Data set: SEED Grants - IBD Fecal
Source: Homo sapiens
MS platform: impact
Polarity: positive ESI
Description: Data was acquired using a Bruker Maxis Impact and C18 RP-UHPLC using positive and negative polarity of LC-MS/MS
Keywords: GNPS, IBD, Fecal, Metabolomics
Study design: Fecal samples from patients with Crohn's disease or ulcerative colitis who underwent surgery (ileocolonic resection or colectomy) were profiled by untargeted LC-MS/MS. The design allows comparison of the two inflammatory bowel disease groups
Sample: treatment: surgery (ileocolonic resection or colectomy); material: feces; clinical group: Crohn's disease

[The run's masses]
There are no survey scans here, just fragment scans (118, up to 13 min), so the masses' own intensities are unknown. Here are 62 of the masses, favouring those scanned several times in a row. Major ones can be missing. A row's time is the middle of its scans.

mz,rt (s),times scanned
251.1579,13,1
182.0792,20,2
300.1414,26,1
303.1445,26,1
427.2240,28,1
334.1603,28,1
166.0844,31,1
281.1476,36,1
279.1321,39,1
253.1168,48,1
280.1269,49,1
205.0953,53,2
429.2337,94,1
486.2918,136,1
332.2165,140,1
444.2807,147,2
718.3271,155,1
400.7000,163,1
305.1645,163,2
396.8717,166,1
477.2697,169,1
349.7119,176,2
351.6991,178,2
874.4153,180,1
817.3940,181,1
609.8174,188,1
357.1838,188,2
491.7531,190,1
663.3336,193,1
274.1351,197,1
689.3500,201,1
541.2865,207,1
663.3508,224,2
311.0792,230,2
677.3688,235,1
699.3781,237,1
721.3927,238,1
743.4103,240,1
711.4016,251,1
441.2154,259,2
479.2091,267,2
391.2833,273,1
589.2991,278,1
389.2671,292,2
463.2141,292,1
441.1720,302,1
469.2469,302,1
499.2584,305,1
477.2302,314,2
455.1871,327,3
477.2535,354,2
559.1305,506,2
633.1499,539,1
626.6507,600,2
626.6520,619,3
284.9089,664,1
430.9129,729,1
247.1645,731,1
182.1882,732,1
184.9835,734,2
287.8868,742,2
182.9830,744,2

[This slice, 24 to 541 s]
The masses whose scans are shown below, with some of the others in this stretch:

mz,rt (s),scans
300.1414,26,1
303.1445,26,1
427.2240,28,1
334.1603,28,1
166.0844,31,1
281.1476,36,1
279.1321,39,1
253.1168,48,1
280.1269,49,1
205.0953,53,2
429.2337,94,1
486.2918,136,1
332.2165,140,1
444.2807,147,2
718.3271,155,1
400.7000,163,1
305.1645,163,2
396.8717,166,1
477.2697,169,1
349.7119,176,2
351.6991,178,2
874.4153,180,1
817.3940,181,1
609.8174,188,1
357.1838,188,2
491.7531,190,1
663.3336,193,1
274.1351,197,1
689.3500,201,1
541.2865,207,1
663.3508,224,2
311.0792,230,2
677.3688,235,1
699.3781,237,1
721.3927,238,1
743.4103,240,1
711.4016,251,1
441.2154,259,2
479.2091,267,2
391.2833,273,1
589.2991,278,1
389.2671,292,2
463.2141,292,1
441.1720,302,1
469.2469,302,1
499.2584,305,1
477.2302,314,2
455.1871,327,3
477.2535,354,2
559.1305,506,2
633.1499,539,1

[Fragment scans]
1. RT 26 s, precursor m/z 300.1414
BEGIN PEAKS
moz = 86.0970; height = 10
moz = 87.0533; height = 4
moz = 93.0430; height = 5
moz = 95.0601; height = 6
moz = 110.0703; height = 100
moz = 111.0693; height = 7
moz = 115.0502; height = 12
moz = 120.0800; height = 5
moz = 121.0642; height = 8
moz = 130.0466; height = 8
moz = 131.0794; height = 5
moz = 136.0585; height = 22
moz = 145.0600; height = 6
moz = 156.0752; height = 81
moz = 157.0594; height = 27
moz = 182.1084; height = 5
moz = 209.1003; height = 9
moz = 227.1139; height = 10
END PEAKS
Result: Ion C14H22NO6+, likely [M+H]+ of C14H21NO6; structure open. A better scan would help confirm this. Estimated probability 0.92.
Assigned peaks:
- 86.0970 C5H12N+
- 120.0800 C8H10N+
- 121.0642 C8H9O+
- 136.0585 C4H10NO4+
- 209.1003 C8H17O6+

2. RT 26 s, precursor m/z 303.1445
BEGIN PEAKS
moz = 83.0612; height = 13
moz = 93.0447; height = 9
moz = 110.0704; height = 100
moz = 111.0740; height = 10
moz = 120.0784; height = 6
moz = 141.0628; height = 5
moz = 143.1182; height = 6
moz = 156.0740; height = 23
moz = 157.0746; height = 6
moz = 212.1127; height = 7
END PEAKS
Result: Ion C15H19N4O3+, likely [M+H]+ of C15H18N4O3; structure open. Estimated probability 0.93. Likely class: Carboxylic acids and derivatives.
Assigned peaks:
- 93.0447 C5H5N2+
- 110.0704 C5H8N3+
- 120.0784 C8H10N+
- 156.0740 C6H10N3O2+
Structure candidates for C15H18N4O3 [M+H]+, most likely first:
- Histidinyl-Phenylalanine, NC(Cc1cnc[nH]1)C(=O)NC(Cc1ccccc1)C(=O)O, p=10%
- something else, p=90%

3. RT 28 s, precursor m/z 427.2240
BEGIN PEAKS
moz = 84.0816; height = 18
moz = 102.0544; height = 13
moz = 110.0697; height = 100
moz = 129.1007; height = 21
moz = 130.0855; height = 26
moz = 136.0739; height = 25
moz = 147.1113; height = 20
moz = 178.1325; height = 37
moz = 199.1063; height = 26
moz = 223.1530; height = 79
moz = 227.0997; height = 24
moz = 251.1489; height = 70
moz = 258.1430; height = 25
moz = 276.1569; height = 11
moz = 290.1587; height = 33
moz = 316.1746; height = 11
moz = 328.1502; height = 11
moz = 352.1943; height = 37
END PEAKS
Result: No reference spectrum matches. Formula: undetermined. By mass alone: 102.0544 C4H8NO2+.

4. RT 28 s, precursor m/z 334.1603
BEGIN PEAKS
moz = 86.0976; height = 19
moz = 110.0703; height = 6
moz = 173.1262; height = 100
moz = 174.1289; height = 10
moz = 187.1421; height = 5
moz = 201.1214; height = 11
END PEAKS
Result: Ion C13H24N3O7+, likely [M+H]+ of C13H23N3O7; structure open. Estimated probability 0.99. Likely class: Polypeptides.
Assigned peaks:
- 110.0703 C5H8N3+
- 173.1262 C8H17N2O2+
- 187.1421 C9H19N2O2+
- 201.1214 C9H17N2O3+

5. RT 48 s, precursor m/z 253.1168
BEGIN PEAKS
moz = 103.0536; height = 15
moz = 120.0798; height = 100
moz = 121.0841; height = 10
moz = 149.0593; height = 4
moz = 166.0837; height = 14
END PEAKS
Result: Likely H-Phe-Ser-OH, NC(Cc1ccccc1)C(=O)NC(CO)C(=O)O or a close isomer (C12H16N2O4, [M+H]+). Estimated probability 0.73. Likely class: Carboxylic acids and derivatives.
Assigned peaks:
- 103.0536 C8H7+
- 120.0798 C8H10N+
- 149.0593 C9H9O2+
- 166.0837 C9H12NO2+

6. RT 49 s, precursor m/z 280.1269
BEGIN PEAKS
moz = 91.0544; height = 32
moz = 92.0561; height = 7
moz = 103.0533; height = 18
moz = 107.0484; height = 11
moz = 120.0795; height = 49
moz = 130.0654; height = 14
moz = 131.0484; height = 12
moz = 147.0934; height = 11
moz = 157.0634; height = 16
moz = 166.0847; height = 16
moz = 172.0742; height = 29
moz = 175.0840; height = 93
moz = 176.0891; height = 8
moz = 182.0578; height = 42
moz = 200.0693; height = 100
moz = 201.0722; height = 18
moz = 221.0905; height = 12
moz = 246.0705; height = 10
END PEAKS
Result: Level 3: C13H17N3O4 | [M+H]+ | asparaginyl-phenylalanine or isomer | NC(=O)CC(N)C(=O)NC(Cc1ccccc1)C(=O)O. (Organic acids and derivatives > Carboxylic acids and derivatives).
Assigned peaks:
- 91.0544 C7H7+
- 103.0533 C8H7+
- 107.0484 C7H7O+
- 120.0795 C8H10N+
- 131.0484 C9H7O+
- 157.0634 C11H9O+
- 166.0847 C9H12NO2+
- 172.0742 C11H10NO+
- 175.0840 C10H11N2O+
- 182.0578 C12H8NO+
- 200.0693 C12H10NO2+
- 221.0905 C11H13N2O3+

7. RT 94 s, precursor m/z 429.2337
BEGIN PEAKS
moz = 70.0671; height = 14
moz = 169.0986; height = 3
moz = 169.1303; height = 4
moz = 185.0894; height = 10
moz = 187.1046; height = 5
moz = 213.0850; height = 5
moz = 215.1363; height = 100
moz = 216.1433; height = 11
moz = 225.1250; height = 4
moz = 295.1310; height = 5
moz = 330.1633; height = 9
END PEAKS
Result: Ion C19H33N4O7+, likely [M+H]+ of C19H32N4O7; structure open. Estimated probability 1.00. Likely class: Polypeptides.
Assigned peaks:
- 185.0894 C8H13N2O3+
- 187.1046 C8H15N2O3+
- 213.0850 C9H13N2O4+
- 215.1363 C10H19N2O3+
- 330.1633 C14H24N3O6+
Structure candidates for C19H32N4O7 [M+H]+, most likely first:
- CC(C)C(N)C(=O)NC(CC(=O)O)C(=O)N1CCCC1C(=O)NC(C(=O)O)C(C)C (in silico), p=16%
- something else, p=84%

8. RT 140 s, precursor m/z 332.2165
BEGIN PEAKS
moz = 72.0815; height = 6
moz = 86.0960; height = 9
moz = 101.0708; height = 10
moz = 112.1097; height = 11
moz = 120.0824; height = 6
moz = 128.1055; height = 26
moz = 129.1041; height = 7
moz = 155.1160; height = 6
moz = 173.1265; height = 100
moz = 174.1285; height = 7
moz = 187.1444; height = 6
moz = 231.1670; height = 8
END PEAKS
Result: Ion C15H30N3O5+, likely [M+H]+ of C15H29N3O5; structure open. Estimated probability 0.98. Likely class: Carboxylic acids and derivatives.
Assigned peaks:
- 72.0815 C4H10N+
- 86.0960 C5H12N+
- 101.0708 C4H9N2O+
- 112.1097 C7H14N+
- 128.1055 C7H14NO+
- 155.1160 C8H15N2O+
- 173.1265 C8H17N2O2+
- 231.1670 C11H23N2O3+
Structure candidates for C15H29N3O5 [M+H]+, most likely first:
- Thr-Val-Ile, CCC(C)C(NC(=O)C(NC(=O)C(N)C(C)O)C(C)C)C(=O)O, p=19%
- Thr-Val-Leu, CC(C)CC(NC(=O)C(NC(=O)C(N)C(C)O)C(C)C)C(=O)O, p=17%
- something else, p=64%

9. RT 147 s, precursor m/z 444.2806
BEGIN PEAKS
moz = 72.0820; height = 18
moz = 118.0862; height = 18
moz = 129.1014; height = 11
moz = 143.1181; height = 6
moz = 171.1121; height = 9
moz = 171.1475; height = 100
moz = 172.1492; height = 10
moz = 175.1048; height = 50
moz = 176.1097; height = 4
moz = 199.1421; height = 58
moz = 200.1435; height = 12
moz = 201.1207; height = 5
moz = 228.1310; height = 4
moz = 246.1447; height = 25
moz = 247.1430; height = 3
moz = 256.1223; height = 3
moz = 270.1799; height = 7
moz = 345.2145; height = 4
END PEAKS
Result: Ion C20H38N5O6+, likely [M+H]+ of C20H37N5O6; structure open. Estimated probability 0.95. Likely class: Polypeptides.
Assigned peaks:
- 118.0862 C5H12NO2+
- 129.1014 C6H13N2O+
- 171.1121 C8H15N2O2+
- 171.1475 C9H19N2O+
- 199.1421 C10H19N2O2+
- 201.1207 C9H17N2O3+
- 270.1799 C13H24N3O3+
Structure candidates for C20H37N5O6 [M+H]+, most likely first:
- CC(NC(=O)C(NC(=O)C(N)C(C)C)C(C)C)C(=O)NCC(=O)NC(C(=O)O)C(C)C (in silico), p=21%
- something else, p=79%

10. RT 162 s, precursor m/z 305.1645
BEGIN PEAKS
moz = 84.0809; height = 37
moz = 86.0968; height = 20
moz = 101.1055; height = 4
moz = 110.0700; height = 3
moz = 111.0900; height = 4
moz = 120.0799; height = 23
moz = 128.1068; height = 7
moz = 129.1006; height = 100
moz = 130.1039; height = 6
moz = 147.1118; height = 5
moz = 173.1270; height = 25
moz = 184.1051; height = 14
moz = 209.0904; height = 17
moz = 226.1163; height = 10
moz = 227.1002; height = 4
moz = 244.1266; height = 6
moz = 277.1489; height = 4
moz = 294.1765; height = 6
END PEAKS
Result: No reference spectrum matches. Formula: undetermined. By mass alone: 128.1068 C7H14NO+, 120.0799 C8H10N+, 86.0968 C5H12N+, 84.0809 C5H10N+. Often a marker: 120.0799 (phenylalanine immonium), 86.0968 (leucine or isoleucine immonium), 84.0809 (lysine or pipecolate immonium); isomers are possible.

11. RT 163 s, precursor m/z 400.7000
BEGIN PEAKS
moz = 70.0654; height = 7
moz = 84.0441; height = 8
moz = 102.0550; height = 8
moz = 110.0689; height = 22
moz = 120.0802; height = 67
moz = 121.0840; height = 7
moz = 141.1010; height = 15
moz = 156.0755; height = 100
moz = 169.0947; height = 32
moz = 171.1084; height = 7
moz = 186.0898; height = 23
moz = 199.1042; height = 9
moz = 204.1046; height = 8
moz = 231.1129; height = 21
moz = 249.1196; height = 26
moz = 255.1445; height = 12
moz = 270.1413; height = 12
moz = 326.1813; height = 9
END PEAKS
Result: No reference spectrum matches. Formula: undetermined. By mass alone: 120.0802 C8H10N+, 102.0550 C4H8NO2+, 84.0441 C4H6NO+, 70.0654 C4H8N+. Often a marker: 120.0802 (phenylalanine immonium); isomers are possible.

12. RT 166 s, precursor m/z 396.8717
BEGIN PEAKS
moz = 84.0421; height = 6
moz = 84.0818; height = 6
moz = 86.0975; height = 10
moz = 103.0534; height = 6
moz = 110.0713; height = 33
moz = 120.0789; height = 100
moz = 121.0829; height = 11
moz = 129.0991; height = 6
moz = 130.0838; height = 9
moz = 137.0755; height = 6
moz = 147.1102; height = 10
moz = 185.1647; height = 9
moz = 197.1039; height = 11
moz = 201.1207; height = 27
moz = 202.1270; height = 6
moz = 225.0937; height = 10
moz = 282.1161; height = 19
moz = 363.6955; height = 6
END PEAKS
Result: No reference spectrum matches. Formula: undetermined. By mass alone: 147.1102 C6H15N2O2+, 103.0534 C8H7+.

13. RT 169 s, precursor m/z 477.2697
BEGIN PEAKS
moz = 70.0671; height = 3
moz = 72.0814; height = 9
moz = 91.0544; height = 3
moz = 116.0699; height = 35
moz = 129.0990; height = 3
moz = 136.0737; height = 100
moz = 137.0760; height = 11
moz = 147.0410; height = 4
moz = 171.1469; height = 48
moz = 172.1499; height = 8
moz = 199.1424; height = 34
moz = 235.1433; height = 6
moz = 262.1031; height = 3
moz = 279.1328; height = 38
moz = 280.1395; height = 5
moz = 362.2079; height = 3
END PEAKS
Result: Ion C24H37N4O6+, likely [M+H]+ of C24H36N4O6; structure open. Estimated probability 1.00.
Assigned peaks:
- 72.0814 C4H10N+
- 116.0699 C5H10NO2+
- 136.0737 C8H10NO+
- 171.1469 C9H19N2O+
- 199.1424 C10H19N2O2+
- 235.1433 C13H19N2O2+
- 279.1328 C14H19N2O4+
Structure candidates for C24H36N4O6 [M+H]+, most likely first:
- CC(C)C(N)C(=O)NC(C(=O)NC(Cc1ccc(O)cc1)C(=O)N1CCCC1C(=O)O)C(C)C (in silico), p=22%
- something else, p=78%

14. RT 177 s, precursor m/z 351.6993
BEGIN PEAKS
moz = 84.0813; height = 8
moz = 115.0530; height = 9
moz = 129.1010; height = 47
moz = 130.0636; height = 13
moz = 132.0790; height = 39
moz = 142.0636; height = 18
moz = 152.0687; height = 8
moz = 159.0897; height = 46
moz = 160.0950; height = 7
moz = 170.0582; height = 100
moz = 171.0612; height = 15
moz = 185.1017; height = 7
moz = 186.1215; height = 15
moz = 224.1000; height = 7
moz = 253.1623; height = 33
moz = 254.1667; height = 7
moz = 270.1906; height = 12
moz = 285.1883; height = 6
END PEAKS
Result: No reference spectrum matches. Formula: undetermined. By mass alone: 142.0636 C10H8N+, 115.0530 C9H7+, 84.0813 C5H10N+.

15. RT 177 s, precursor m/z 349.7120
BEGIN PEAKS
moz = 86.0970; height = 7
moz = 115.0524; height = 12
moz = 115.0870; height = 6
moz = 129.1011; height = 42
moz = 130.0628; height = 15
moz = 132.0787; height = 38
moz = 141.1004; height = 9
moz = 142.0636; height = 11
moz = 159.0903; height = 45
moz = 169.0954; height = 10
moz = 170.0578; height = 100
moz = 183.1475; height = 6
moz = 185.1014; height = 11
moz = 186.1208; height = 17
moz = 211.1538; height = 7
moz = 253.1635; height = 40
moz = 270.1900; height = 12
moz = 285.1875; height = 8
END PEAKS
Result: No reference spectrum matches. Formula: undetermined. By mass alone: 142.0636 C10H8N+, 115.0870 C5H11N2O+, 86.0970 C5H12N+.

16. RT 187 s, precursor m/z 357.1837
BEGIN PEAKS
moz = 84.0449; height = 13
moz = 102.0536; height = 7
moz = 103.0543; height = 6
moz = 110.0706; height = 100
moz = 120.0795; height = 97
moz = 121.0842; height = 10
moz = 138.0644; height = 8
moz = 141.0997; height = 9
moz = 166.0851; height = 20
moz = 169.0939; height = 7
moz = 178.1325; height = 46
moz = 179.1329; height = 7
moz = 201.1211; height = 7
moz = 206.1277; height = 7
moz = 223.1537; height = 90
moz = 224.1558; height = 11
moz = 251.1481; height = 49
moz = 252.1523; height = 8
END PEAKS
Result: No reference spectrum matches. Formula: undetermined. By mass alone: 120.0795 C8H10N+, 103.0543 C8H7+, 102.0536 C4H8NO2+, 84.0449 C4H6NO+. Often a marker: 120.0795 (phenylalanine immonium); isomers are possible.

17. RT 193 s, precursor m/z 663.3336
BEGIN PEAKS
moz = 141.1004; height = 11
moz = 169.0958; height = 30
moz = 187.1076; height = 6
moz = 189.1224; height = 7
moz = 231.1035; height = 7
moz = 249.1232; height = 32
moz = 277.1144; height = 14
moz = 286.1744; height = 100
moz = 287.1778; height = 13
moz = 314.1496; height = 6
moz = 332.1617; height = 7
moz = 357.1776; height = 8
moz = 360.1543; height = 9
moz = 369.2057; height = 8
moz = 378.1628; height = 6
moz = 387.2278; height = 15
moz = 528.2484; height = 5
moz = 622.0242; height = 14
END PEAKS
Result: Ion C31H47N6O10+, likely [M+H]+ of C31H46N6O10; structure open. Estimated probability 0.89. Likely class: Polypeptides.
Assigned peaks:
- 141.1004 C7H13N2O+
- 169.0958 C8H13N2O2+
- 187.1076 C8H15N2O3+
- 189.1224 C8H17N2O3+
- 286.1744 C13H24N3O4+
- 378.1628 C18H24N3O6+
- 528.2484 C24H38N3O10+
Structure candidates for C31H46N6O10 [M+H]+, most likely first:
- CC(NC(=O)C1CCCN1C(=O)C(NC(=O)C(Cc1ccccc1)NC(=O)C(N)CCC(=O)O)C(C)O)C(=O)NC(C(=O)O)C(C)C (in silico), p=19%
- something else, p=81%

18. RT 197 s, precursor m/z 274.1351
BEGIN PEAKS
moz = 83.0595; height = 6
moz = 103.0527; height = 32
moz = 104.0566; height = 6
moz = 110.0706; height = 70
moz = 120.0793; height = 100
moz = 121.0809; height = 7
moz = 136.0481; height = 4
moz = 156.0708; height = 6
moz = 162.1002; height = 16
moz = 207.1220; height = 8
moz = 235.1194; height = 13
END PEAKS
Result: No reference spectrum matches. Formula candidates: C15H20N3S+ 0.86. If right, neutral C15H19N3S, [M+H]+. If C15H20N3S+: assigned product ions: 162.1002 C9H12N3+, 120.0793 C8H10N+, 110.0706 C5H8N3+, 103.0527 C8H7+, 83.0595 C4H7N2+.

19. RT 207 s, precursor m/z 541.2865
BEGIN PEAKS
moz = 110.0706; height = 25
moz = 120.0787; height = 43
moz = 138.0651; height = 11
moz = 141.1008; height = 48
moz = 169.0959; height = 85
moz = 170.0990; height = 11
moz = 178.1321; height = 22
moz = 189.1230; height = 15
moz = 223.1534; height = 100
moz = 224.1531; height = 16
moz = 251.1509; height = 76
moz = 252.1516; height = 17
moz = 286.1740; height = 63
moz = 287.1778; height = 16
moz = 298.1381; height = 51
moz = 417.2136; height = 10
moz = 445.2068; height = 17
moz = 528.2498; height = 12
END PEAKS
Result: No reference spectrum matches. Formula: undetermined.

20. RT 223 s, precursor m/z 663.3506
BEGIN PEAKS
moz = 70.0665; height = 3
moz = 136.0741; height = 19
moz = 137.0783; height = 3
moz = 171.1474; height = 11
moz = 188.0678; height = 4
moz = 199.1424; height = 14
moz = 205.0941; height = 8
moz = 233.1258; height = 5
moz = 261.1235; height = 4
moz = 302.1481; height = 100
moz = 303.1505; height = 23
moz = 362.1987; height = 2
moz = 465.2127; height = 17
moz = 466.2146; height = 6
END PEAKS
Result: Likely Tynorphin, CC(C)C(N)C(=O)NC(C(=O)NC(Cc1ccc(O)cc1)C(=O)N1CCCC1C(=O)NC(Cc1c[nH]c2ccccc12)C(=O)O)C(C)C or a close isomer (C35H46N6O7, [M+H]+). Estimated probability 0.76. Likely class: Polypeptides.
Assigned peaks:
- 136.0741 C8H10NO+
- 171.1474 C9H19N2O+
- 199.1424 C10H19N2O2+
- 233.1258 C13H17N2O2+
- 302.1481 C16H20N3O3+
- 465.2127 C25H29N4O5+

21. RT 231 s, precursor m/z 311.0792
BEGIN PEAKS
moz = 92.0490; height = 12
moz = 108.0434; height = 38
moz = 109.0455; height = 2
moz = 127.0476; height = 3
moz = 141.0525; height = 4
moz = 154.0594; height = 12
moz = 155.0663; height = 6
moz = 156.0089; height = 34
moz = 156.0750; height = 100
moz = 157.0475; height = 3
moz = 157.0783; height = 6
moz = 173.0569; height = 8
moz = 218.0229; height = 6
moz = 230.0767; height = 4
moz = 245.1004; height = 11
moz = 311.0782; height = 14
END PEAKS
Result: Likely Sulfadimethoxine, COc1cc(NS(=O)(=O)c2ccc(N)cc2)nc(OC)n1 (C12H14N4O4S, [M+H]+). Estimated probability 0.79. Likely class: Benzene and substituted derivatives.
Assigned peaks:
- 92.0490 C6H6N+
- 108.0434 C6H6NO+
- 141.0525 C7H9O3+
- 154.0594 C6H8N3O2+
- 156.0750 C6H10N3O2+
- 245.1004 C12H13N4O2+
- 311.0782 C12H15N4O4S+ (precursor)
Structure candidates for C12H14N4O4S [M+H]+, most likely first:
- Sulfadimethoxine, COc1cc(NS(=O)(=O)c2ccc(N)cc2)nc(OC)n1, p=79%
- sulphamoprine, COc1cc(OC)nc(NS(=O)(=O)c2ccc(N)cc2)n1, p=9%
- Sulfadoxine, COc1ncnc(NS(=O)(=O)c2ccc(N)cc2)c1OC, p=5%
- something else, p=7%

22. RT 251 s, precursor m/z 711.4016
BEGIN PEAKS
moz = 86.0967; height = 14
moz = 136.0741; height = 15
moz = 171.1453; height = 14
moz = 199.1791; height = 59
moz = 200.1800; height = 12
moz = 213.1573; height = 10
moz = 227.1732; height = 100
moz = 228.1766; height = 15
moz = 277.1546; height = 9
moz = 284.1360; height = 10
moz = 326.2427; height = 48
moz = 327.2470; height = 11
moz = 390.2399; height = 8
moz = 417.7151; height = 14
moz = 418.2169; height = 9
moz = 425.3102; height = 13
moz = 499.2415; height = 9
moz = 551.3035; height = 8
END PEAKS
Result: Formula only (level 4): C39H48F2N10O, [M+H]+.
Assigned peaks:
- 86.0967 C5H12N+
- 199.1791 C11H23N2O+

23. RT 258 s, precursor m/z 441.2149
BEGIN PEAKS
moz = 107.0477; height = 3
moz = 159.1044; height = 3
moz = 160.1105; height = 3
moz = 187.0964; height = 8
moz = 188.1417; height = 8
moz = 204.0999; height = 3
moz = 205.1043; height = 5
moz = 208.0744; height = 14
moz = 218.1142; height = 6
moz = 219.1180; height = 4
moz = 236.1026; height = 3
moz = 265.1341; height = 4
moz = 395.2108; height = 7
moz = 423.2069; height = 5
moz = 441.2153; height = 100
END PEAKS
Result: Ion C28H29N2O3+, likely [M+H]+ of C28H28N2O3; structure open. Estimated probability 0.85.
Assigned peaks:
- 107.0477 C7H7O+
- 160.1105 C11H14N+
- 188.1417 C13H18N+
- 204.0999 C12H14NO2+
- 208.0744 C14H10NO+
- 218.1142 C13H16NO2+
- 395.2108 C27H27N2O+
- 441.2153 C28H29N2O3+ (precursor)

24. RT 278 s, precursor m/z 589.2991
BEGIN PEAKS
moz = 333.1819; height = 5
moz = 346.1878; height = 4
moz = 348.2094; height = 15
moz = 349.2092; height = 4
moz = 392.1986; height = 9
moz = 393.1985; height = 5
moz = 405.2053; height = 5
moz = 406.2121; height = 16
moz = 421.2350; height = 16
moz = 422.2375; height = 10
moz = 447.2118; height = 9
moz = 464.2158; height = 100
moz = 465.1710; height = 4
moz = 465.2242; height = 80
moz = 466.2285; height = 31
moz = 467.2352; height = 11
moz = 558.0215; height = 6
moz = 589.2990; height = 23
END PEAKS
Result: Ion C33H41N4O6+, likely [M+H]+ of C33H40N4O6; structure open. Estimated probability 0.86. Likely class: Tetrapyrroles and derivatives.
Assigned peaks:
- 333.1819 C23H25O2+
- 346.1878 C22H24N3O+
- 348.2094 C15H30N3O6+
- 349.2092 C19H29N2O4+
- 392.1986 C28H26NO+
- 393.1985 C20H29N2O6+
- 447.2118 C28H31O5+
- 465.1710 C24H25N4O6+
- 465.2242 C28H33O6+
- 467.2352 C28H35O6+
- 589.2990 C33H41N4O6+ (precursor)
Structure candidates for C33H40N4O6 [M+H]+, most likely first:
- CC=C1C(=CC2=NC(=Cc3[nH]c(CC4NC(=O)C(CC)=C4C)c(C)c3CCC(=O)O)C(CCC(=O)O)=C2C)NC(=O)C1C (in silico), p=13%
- something else, p=87%

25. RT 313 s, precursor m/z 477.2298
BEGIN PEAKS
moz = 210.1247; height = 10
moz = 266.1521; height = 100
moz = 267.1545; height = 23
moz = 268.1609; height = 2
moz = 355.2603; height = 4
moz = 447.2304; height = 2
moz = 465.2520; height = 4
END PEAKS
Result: Level 2: Loperamide | C29H33ClN2O2 | [M+H]+ | CN(C)C(=O)C(CCN1CCC(O)(c2ccc(Cl)cc2)CC1)(c1ccccc1)c1ccccc1 A positional isomer or stereoisomer could give the same spectrum. Belongs to Benzene and substituted derivatives.
Assigned peaks:
- 266.1521 C18H20NO+

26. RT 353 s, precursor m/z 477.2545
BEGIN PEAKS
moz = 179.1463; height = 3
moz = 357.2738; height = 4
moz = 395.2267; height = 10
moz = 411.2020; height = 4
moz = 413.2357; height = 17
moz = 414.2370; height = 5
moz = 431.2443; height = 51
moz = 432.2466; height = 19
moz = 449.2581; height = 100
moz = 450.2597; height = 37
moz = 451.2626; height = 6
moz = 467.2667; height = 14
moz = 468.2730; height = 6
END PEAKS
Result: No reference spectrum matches. Formula: undetermined. Losses from the precursor: CO to 449.2581, CH2O2 + H2O to 413.2357.

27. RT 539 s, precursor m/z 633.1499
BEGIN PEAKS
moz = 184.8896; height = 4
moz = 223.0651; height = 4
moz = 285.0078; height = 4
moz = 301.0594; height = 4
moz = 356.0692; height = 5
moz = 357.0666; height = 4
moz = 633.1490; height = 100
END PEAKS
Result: Likely siloxane background ion. A better scan would help confirm this. Estimated probability 0.93.

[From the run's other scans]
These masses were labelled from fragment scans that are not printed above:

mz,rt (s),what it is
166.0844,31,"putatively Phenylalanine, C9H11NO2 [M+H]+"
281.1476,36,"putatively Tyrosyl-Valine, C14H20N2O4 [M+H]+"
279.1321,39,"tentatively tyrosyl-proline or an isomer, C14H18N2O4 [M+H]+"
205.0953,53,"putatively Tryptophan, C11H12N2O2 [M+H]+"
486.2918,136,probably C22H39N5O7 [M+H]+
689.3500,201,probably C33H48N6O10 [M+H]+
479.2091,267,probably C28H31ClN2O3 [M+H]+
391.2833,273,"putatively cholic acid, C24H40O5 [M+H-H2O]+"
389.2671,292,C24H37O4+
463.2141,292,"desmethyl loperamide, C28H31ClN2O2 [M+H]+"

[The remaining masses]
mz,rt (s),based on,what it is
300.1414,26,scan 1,probably C14H21NO6 [M+H]+
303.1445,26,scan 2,probably C15H18N4O3 [M+H]+
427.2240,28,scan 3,no label
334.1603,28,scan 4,probably C13H23N3O7 [M+H]+
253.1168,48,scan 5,"likely H-Phe-Ser-OH or an isomer, C12H16N2O4 [M+H]+"
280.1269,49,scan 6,"tentatively asparaginyl-phenylalanine or an isomer, C13H17N3O4 [M+H]+"
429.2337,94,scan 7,probably C19H32N4O7 [M+H]+
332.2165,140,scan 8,probably C15H29N3O5 [M+H]+
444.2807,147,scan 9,probably C20H37N5O6 [M+H]+
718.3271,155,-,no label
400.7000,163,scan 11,no label
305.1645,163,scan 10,no label
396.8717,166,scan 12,no label
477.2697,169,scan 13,probably C24H36N4O6 [M+H]+
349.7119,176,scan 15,no label
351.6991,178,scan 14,no label
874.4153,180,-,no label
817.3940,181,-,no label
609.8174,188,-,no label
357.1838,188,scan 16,no label
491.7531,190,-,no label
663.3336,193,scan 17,probably C31H46N6O10 [M+H]+
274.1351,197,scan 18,no label
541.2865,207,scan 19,no label
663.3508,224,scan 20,"likely Tynorphin or an isomer, C35H46N6O7 [M+H]+"
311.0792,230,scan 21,"likely Sulfadimethoxine, C12H14N4O4S [M+H]+, often an added standard"
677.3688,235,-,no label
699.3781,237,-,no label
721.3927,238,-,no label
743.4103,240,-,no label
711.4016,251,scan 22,probably C39H48F2N10O [M+H]+
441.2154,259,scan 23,probably C28H28N2O3 [M+H]+
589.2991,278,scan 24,probably C33H40N4O6 [M+H]+
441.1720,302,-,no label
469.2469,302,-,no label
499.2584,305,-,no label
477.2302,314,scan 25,"putatively Loperamide, C29H33ClN2O2 [M+H]+"
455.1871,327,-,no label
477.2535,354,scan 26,no label
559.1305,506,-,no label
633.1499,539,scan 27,probably a siloxane background ion